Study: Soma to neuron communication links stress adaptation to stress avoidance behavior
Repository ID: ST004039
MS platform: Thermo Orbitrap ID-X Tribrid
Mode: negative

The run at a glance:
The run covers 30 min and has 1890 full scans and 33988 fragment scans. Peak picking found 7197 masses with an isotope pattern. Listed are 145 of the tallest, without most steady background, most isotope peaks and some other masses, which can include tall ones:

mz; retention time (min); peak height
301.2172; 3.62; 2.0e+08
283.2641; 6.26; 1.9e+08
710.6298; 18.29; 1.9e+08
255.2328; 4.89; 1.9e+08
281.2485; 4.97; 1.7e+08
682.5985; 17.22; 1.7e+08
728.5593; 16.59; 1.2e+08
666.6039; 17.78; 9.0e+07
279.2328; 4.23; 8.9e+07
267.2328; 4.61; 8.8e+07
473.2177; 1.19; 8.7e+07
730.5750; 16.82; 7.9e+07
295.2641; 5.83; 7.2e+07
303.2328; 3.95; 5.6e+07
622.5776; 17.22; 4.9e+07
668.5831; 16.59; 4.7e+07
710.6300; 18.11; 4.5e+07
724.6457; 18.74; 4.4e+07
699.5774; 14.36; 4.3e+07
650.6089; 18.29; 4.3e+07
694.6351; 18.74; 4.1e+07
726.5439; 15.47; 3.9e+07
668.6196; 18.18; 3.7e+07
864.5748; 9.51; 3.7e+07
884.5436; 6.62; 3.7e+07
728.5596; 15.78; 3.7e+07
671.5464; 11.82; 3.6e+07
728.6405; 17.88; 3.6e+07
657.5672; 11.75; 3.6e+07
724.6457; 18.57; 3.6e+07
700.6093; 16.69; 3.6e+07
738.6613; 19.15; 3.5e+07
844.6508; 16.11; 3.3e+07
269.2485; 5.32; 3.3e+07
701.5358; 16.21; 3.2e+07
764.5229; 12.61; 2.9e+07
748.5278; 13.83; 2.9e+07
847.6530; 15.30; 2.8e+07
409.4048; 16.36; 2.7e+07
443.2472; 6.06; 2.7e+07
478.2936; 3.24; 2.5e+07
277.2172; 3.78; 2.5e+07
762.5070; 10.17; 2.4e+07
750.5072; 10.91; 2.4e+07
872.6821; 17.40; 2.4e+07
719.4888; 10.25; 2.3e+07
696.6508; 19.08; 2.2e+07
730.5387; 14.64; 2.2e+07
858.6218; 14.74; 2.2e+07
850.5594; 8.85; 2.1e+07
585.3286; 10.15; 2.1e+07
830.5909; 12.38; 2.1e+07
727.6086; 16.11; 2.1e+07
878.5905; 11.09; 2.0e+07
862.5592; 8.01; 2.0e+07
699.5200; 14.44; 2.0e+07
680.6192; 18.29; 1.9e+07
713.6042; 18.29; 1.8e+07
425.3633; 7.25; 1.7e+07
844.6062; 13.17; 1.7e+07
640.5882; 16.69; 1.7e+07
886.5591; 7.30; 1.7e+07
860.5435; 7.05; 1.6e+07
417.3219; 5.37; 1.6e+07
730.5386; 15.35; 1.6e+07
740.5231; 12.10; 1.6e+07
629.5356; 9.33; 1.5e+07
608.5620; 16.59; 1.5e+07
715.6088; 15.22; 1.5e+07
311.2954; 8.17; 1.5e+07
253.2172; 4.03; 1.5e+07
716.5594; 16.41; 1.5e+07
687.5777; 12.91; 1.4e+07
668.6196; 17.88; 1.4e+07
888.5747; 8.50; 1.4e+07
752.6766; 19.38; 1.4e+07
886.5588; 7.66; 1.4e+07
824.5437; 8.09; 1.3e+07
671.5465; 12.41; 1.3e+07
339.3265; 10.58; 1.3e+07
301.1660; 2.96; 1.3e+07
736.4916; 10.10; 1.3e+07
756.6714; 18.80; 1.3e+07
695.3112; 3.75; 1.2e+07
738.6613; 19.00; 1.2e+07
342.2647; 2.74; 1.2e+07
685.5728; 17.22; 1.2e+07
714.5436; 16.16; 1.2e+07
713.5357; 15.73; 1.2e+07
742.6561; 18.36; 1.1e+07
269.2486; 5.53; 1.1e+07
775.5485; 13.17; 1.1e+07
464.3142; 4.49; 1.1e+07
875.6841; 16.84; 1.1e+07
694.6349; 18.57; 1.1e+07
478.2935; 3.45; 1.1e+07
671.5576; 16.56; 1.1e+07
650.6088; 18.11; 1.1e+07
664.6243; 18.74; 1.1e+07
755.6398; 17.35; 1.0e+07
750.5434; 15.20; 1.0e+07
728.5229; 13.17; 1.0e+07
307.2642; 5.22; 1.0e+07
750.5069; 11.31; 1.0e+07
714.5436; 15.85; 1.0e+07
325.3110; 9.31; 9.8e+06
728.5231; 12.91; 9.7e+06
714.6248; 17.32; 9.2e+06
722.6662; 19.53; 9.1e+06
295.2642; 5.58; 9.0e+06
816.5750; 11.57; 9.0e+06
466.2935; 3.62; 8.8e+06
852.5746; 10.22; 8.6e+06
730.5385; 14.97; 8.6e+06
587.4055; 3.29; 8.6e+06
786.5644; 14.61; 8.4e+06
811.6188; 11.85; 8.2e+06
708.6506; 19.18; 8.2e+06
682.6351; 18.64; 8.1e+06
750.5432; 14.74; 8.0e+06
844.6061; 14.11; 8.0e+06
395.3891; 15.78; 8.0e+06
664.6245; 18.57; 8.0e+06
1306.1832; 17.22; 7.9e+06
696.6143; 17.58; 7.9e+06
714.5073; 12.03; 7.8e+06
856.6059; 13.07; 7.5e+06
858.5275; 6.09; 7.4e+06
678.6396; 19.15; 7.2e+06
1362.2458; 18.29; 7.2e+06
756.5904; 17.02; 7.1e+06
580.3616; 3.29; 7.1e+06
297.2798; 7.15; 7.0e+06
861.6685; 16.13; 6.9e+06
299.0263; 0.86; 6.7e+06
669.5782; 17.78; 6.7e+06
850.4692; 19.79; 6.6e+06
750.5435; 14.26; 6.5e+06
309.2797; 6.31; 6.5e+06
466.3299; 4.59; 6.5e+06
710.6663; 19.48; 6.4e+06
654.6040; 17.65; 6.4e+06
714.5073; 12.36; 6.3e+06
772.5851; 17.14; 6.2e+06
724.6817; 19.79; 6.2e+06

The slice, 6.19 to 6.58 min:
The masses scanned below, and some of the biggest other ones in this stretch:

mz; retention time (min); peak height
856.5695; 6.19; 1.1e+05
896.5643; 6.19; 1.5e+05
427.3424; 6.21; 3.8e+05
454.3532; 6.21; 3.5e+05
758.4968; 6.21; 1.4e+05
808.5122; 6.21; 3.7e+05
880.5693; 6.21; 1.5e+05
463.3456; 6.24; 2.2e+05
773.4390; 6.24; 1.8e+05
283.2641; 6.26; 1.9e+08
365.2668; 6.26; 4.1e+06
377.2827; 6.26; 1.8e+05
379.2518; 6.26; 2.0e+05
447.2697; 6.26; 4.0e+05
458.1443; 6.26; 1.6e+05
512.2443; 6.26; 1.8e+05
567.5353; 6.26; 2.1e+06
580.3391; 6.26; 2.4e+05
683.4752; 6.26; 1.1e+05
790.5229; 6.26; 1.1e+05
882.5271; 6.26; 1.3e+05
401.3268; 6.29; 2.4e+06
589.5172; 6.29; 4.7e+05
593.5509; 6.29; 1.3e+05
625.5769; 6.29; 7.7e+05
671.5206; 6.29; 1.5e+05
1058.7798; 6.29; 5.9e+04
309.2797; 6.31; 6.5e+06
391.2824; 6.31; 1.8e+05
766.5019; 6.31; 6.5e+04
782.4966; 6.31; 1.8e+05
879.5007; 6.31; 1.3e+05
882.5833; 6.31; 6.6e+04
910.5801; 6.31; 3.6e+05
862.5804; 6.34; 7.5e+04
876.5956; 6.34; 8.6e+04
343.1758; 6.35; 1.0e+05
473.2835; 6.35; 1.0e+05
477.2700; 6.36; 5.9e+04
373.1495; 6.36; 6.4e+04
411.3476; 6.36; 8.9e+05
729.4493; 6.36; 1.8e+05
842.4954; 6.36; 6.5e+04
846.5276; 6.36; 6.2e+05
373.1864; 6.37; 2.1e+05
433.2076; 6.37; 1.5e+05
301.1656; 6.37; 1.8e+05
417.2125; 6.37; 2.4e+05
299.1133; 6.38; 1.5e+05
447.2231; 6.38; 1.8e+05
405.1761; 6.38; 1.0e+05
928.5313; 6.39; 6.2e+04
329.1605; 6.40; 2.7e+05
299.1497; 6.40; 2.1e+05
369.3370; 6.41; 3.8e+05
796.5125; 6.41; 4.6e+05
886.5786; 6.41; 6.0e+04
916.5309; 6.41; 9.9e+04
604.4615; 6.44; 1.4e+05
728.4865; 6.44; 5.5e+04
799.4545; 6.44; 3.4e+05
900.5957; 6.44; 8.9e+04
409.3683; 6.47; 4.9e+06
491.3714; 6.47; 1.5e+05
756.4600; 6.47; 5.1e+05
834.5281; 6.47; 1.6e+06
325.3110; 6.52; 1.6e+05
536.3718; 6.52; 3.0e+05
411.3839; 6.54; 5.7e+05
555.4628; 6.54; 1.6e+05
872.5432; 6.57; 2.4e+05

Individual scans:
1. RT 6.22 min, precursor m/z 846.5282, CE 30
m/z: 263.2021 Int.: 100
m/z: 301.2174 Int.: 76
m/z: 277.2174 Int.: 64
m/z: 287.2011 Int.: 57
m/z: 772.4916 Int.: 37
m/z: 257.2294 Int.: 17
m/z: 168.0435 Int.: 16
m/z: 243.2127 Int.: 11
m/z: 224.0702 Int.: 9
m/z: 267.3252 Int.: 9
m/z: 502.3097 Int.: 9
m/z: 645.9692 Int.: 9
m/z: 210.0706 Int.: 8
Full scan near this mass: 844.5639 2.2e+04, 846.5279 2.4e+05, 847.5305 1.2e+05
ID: phosphatidylcholine; PC 37:8; C45H74NO8P; [M+CH3COO]-.

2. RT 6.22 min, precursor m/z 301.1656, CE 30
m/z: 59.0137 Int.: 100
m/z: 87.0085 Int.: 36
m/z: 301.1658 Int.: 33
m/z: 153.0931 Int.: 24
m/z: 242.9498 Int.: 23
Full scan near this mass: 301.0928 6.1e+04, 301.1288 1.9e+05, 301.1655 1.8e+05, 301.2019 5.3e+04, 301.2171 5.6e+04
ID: Assigned product ions: 87.0085 C3H3O3-, 59.0137 C2H3O2-. Composition C15H25O6-; not identified further. (p = 0.98)

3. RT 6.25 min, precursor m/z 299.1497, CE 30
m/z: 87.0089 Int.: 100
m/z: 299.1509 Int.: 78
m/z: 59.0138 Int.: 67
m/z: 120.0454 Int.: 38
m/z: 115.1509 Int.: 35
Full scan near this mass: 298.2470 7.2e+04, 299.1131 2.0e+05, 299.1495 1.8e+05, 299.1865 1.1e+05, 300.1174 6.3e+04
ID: Best ion formula, uncertain: C15H23O6-. (p = 0.82) The spectrum may be mixed.

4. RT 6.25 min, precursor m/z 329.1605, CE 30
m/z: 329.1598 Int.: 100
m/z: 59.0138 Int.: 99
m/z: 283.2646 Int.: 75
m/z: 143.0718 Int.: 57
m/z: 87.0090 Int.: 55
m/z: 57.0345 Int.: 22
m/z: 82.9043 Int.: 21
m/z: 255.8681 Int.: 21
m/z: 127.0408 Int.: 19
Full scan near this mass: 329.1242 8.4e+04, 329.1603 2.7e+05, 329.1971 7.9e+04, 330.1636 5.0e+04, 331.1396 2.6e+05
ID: Best ion formula, uncertain: C16H25O7-. This scan alone may not settle the call. (p = 0.88)

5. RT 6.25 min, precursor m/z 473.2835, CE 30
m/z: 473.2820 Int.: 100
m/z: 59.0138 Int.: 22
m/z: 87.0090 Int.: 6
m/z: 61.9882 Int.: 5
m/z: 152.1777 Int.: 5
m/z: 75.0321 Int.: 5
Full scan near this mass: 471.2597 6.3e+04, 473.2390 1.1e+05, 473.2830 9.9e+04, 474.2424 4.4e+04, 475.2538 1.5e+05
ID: Tentative formulas, best first: C27H41N2O3S-, score 0.68. The spectrum may be mixed.

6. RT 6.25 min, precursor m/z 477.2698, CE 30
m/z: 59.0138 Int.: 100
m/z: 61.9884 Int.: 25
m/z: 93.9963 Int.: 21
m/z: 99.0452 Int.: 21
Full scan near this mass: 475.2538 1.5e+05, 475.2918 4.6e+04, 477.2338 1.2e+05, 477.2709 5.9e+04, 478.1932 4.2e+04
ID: Best ion formula, uncertain: C23H41O10-. This ion alone may not settle the call. (p = 0.84) The spectrum may be mixed.

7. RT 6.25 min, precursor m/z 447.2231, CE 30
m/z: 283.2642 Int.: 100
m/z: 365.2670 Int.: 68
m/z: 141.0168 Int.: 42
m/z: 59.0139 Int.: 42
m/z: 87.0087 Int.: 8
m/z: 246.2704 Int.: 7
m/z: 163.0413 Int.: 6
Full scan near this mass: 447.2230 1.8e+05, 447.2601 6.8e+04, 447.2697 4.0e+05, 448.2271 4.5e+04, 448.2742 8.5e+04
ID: Best ion formula, uncertain: C21H35O10-. This ion alone may not settle the call. (p = 0.76) The spectrum may be mixed.

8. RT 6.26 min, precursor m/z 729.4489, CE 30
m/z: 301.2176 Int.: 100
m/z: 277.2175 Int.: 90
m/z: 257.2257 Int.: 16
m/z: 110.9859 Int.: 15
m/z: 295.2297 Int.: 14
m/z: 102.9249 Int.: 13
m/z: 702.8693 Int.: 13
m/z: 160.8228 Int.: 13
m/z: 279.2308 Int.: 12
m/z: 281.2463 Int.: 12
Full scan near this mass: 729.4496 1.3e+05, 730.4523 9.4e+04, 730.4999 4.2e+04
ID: Best ion formula, uncertain: C42H66O8P-. This scan alone may not settle the call. (p = 0.72).
Chance of each structure for C42H67O8P [M-H]-:
- CCC=CCC=CCC=CCC=CCC=CCCCC(=O)OC(COC(=O)CCCCCCCC=CCC=CCC=CCC)COP(=O)(O)OC (26%)
- CCC=CCC=CCC=CCC=CCC=CCCCC(=O)OCC(COP(=O)(O)OC)OC(=O)CCCCCCCC=CCC=CCC=CCC (in silico) (3%)
- something else (71%)

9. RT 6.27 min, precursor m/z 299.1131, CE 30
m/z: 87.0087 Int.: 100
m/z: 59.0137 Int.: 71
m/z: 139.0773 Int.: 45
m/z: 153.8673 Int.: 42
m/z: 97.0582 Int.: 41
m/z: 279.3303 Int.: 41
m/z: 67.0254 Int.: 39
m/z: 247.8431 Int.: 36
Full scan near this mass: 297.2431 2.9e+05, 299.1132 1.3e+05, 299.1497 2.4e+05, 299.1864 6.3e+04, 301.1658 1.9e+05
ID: Peaks explained: 139.0773 C8H11O2-, 87.0087 C3H3O3-, 59.0137 C2H3O2-. Best ion formula, uncertain: C14H19O7-. (p = 0.76) The spectrum may be mixed.

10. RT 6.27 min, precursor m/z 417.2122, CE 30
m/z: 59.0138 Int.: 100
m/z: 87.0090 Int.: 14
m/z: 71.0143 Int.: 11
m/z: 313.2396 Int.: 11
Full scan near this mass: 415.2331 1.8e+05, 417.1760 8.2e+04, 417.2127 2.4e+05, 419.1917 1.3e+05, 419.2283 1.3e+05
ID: Best ion formula, uncertain: C20H33O9-. (p = 0.73)

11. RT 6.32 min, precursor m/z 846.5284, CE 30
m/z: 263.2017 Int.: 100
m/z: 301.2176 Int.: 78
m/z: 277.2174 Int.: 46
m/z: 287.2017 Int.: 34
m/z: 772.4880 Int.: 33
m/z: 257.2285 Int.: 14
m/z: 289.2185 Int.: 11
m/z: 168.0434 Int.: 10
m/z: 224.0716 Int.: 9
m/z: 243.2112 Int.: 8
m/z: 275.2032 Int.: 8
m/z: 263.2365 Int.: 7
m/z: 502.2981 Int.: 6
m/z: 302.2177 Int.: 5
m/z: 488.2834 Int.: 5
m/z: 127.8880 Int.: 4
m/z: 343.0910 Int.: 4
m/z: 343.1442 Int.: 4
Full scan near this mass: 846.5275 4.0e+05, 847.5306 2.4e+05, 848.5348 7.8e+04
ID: [M+CH3COO]- of PC 37:8, C45H74NO8P (rule-based lipid annotation).

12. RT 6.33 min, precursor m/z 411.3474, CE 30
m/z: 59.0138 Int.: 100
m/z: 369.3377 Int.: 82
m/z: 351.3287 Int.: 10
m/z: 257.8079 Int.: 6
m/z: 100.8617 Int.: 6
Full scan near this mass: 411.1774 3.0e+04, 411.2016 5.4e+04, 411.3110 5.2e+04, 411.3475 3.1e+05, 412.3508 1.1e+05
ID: Fragments: 369.3377 C23H45O3-, 59.0138 C2H3O2-. Ion C25H47O4-, likely [M-H]- of C25H48O4; structure open. (p = 0.99). Likely class: Fatty Acyls.
Chance of each structure for C25H48O4 [M-H]-:
- 9-acetyloxytricosanoic acid, CCCCCCCCCCCCCCC(CCCCCCCC(=O)O)OC(C)=O (7%)
- 2-acetyloxytricosanoic acid, CCCCCCCCCCCCCCCCCCCCCC(OC(C)=O)C(=O)O (7%)
- 2-acetyloxy-21-methyldocosanoic acid, CC(=O)OC(CCCCCCCCCCCCCCCCCCC(C)C)C(=O)O (5%)
- something else (81%)

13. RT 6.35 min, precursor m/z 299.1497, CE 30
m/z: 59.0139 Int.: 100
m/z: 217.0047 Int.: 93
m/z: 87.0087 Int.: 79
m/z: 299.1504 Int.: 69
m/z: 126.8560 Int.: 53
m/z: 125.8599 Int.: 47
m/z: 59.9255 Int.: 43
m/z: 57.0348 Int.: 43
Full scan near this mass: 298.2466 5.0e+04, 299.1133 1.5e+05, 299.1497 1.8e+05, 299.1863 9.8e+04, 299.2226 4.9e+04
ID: Best ion formula, uncertain: C15H23O6-. This scan alone may not settle the call. The spectrum may be mixed.

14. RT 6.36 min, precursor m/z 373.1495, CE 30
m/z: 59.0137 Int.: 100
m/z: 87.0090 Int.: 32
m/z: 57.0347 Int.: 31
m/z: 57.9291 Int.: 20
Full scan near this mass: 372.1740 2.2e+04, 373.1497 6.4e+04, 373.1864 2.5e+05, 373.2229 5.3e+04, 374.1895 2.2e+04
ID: Composition C17H25O9-; not identified further. (p = 0.91)

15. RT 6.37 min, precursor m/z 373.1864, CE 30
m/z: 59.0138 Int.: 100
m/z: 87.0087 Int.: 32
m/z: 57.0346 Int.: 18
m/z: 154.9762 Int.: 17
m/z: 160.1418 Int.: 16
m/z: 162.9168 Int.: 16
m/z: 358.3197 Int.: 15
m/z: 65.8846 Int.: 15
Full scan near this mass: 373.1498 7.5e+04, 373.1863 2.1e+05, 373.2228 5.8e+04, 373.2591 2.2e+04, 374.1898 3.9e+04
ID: Composition C18H29O8-; not identified further. (p = 0.98)

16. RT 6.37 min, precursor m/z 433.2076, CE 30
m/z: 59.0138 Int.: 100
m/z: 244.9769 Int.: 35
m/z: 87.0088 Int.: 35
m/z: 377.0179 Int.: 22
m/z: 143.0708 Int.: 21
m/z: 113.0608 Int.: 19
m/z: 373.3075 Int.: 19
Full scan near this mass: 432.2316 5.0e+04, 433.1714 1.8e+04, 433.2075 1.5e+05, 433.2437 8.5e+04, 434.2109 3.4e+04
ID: Composition C20H33O10-; not identified further. This scan alone may not settle the call. (p = 0.96)

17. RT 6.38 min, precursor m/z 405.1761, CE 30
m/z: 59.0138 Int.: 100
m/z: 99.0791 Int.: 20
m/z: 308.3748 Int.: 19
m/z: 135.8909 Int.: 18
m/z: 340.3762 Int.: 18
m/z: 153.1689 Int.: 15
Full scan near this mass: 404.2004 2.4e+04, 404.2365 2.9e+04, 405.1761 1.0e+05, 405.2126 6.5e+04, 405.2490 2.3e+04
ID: Best ion formula, uncertain: C18H29O10-. (p = 0.65)

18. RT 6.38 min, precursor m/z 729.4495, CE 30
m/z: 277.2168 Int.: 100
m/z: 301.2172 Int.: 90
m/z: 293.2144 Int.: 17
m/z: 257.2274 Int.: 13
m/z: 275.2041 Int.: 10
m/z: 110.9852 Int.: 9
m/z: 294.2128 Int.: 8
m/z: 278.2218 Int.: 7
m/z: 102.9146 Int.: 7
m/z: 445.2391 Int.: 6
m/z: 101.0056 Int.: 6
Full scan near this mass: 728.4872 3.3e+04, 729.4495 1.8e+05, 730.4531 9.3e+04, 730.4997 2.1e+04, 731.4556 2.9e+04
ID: Ion C42H66O8P-, likely [M-H]- of C42H67O8P; structure open. (p = 0.97)

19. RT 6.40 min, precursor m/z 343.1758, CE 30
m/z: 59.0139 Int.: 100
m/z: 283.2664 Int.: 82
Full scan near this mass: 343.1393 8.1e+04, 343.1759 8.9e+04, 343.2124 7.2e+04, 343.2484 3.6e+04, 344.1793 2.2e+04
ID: Composition C17H27O7-; not identified further. This scan alone may not settle the call. (p = 0.93) The spectrum may be mixed.

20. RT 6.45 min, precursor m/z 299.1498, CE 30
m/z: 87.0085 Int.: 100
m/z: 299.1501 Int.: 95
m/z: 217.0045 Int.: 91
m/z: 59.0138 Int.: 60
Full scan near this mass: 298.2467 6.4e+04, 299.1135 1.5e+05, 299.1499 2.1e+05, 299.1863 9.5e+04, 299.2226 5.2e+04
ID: Composition C15H23O6-; not identified further. This scan alone may not settle the call. (p = 0.96) The spectrum may be mixed.

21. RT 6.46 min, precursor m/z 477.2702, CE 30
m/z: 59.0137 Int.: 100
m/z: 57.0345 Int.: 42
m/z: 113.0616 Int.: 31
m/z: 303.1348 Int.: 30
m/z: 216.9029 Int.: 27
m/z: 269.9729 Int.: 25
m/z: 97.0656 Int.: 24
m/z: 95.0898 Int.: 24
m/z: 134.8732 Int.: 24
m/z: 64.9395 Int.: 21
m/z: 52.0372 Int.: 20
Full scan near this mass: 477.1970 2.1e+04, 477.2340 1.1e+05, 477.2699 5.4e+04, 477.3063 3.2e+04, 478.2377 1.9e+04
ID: Best ion formula, uncertain: C23H41O10-. This scan alone may not settle the call. (p = 0.75) The spectrum may be mixed.

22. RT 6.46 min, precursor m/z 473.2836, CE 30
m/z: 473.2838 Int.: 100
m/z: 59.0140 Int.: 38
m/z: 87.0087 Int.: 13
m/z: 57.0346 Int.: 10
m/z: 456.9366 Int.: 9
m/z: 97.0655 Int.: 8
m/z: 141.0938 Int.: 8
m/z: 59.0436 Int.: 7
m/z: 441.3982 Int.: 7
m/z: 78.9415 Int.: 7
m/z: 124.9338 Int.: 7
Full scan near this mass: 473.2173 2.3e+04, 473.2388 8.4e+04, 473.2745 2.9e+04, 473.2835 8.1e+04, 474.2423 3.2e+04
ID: Tentative formulas, best first: C27H41N2O3S-, score 0.31. The spectrum may be mixed.

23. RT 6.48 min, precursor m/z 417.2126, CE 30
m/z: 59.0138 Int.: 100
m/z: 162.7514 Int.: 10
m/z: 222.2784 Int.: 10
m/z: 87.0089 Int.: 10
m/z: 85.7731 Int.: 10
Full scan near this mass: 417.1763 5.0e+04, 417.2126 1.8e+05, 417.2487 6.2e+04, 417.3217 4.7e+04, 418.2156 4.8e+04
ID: Best ion formula, uncertain: C20H33O9-. (p = 0.85)

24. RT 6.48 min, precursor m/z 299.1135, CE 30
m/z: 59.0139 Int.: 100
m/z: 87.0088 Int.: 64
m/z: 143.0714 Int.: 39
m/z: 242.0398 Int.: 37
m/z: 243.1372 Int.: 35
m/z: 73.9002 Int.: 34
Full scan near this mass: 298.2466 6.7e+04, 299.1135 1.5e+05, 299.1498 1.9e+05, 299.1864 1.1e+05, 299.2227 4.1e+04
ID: Composition C14H19O7-; not identified further. This scan alone may not settle the call. (p = 0.94) The spectrum may be mixed.

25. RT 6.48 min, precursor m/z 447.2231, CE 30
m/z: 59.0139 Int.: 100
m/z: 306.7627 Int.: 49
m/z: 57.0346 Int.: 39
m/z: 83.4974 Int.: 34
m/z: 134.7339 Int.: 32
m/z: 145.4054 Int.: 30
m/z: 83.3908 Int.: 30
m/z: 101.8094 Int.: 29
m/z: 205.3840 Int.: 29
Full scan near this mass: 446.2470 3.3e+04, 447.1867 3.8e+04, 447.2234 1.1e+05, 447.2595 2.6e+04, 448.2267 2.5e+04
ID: Fragment formulas: 59.0139 C2H3O2-, 57.0346 C3H5O-. Best ion formula, uncertain: C21H35O10-. Some main peaks are unassigned, so the spectrum may be mixed.

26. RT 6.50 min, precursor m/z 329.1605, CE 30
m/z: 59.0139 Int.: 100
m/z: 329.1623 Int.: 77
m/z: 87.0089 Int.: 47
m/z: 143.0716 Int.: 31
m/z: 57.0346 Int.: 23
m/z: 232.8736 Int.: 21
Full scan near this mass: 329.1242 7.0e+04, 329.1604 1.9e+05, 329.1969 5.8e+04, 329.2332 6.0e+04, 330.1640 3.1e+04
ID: Fragments: 143.0716 C7H11O3-, 87.0089 C3H3O3-, 59.0139 C2H3O2-, 57.0346 C3H5O-. Best ion formula, uncertain: C16H25O7-. (p = 0.69) The spectrum may be mixed.

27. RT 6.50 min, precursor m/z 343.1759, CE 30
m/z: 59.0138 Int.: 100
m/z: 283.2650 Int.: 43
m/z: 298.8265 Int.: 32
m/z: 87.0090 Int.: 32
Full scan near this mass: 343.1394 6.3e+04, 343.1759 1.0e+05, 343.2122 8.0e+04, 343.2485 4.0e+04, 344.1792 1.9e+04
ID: Composition C17H27O7-; not identified further. (p = 0.97)

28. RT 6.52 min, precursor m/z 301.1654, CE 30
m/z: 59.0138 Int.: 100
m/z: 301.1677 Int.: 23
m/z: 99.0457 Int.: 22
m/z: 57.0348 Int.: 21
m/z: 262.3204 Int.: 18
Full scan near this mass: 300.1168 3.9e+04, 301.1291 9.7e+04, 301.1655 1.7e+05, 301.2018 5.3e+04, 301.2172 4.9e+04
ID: Composition C15H25O6-; not identified further. (p = 0.99)

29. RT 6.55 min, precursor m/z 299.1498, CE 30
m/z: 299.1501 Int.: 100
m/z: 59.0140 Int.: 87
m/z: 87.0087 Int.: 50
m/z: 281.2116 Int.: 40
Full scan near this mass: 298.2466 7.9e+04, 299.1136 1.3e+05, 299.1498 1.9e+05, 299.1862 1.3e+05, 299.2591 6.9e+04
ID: Best ion formula, uncertain: C15H23O6-. This scan alone may not settle the call. (p = 0.90) The spectrum may be mixed.

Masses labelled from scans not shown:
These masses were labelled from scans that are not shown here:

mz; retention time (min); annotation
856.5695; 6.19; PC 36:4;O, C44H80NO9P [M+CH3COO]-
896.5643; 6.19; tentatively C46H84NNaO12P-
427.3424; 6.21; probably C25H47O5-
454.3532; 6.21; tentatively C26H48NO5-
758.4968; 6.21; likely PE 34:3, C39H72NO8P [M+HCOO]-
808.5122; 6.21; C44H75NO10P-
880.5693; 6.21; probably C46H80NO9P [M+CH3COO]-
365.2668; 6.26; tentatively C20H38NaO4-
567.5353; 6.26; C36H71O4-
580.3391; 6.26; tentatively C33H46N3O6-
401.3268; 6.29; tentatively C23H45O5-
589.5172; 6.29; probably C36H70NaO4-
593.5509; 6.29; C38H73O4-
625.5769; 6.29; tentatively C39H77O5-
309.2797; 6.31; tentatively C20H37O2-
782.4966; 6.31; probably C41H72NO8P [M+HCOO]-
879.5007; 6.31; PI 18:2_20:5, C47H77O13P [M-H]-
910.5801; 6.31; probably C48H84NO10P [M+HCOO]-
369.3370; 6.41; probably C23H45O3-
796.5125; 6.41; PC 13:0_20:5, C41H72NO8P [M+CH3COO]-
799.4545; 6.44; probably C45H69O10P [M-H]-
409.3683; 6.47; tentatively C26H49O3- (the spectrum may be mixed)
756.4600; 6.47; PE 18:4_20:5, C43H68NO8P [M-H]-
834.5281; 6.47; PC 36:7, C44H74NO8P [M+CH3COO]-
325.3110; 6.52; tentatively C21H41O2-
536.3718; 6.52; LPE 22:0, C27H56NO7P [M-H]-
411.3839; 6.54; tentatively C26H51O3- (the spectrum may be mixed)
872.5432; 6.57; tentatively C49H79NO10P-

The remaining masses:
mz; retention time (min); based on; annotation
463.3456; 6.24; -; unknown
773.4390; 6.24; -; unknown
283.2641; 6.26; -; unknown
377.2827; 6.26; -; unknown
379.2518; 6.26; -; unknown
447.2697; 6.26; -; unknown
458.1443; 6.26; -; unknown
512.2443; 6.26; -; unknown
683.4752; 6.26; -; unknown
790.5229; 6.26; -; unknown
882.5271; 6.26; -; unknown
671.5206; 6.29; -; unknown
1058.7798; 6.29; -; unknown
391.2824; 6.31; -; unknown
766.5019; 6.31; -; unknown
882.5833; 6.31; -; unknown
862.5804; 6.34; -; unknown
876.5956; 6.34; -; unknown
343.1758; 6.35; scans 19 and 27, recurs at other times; probably C17H27O7- (the spectrum may be mixed) (perhaps background, or a peak's tail)
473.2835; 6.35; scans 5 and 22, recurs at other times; unknown (perhaps background, or a peak's tail)
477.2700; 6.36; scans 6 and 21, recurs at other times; tentatively C23H41O10- (the spectrum may be mixed) (perhaps background, or a peak's tail)
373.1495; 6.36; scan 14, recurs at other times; C17H25O9- (perhaps background, or a peak's tail)
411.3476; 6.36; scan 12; probably C25H48O4 [M-H]-
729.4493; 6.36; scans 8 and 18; probably C42H67O8P [M-H]-
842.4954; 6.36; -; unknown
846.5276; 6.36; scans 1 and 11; PC 37:8, C45H74NO8P [M+CH3COO]-
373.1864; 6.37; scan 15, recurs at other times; C18H29O8- (perhaps background, or a peak's tail)
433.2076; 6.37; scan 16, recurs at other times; probably C20H33O10- (perhaps background, or a peak's tail)
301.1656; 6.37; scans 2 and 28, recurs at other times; C15H25O6- (perhaps background, or a peak's tail)
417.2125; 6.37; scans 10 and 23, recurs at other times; tentatively C20H33O9- (perhaps background, or a peak's tail)
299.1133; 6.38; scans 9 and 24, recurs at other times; tentatively C14H19O7- (the spectrum may be mixed) (perhaps background, or a peak's tail)
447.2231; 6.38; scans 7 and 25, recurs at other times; tentatively C21H35O10- (the spectrum may be mixed) (perhaps background, or a peak's tail)
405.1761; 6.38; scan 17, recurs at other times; tentatively C18H29O10- (perhaps background, or a peak's tail)
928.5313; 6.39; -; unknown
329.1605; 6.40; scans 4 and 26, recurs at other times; tentatively C16H25O7- (perhaps background, or a peak's tail)
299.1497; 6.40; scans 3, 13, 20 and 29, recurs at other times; tentatively C15H23O6- (the spectrum may be mixed) (perhaps background, or a peak's tail)
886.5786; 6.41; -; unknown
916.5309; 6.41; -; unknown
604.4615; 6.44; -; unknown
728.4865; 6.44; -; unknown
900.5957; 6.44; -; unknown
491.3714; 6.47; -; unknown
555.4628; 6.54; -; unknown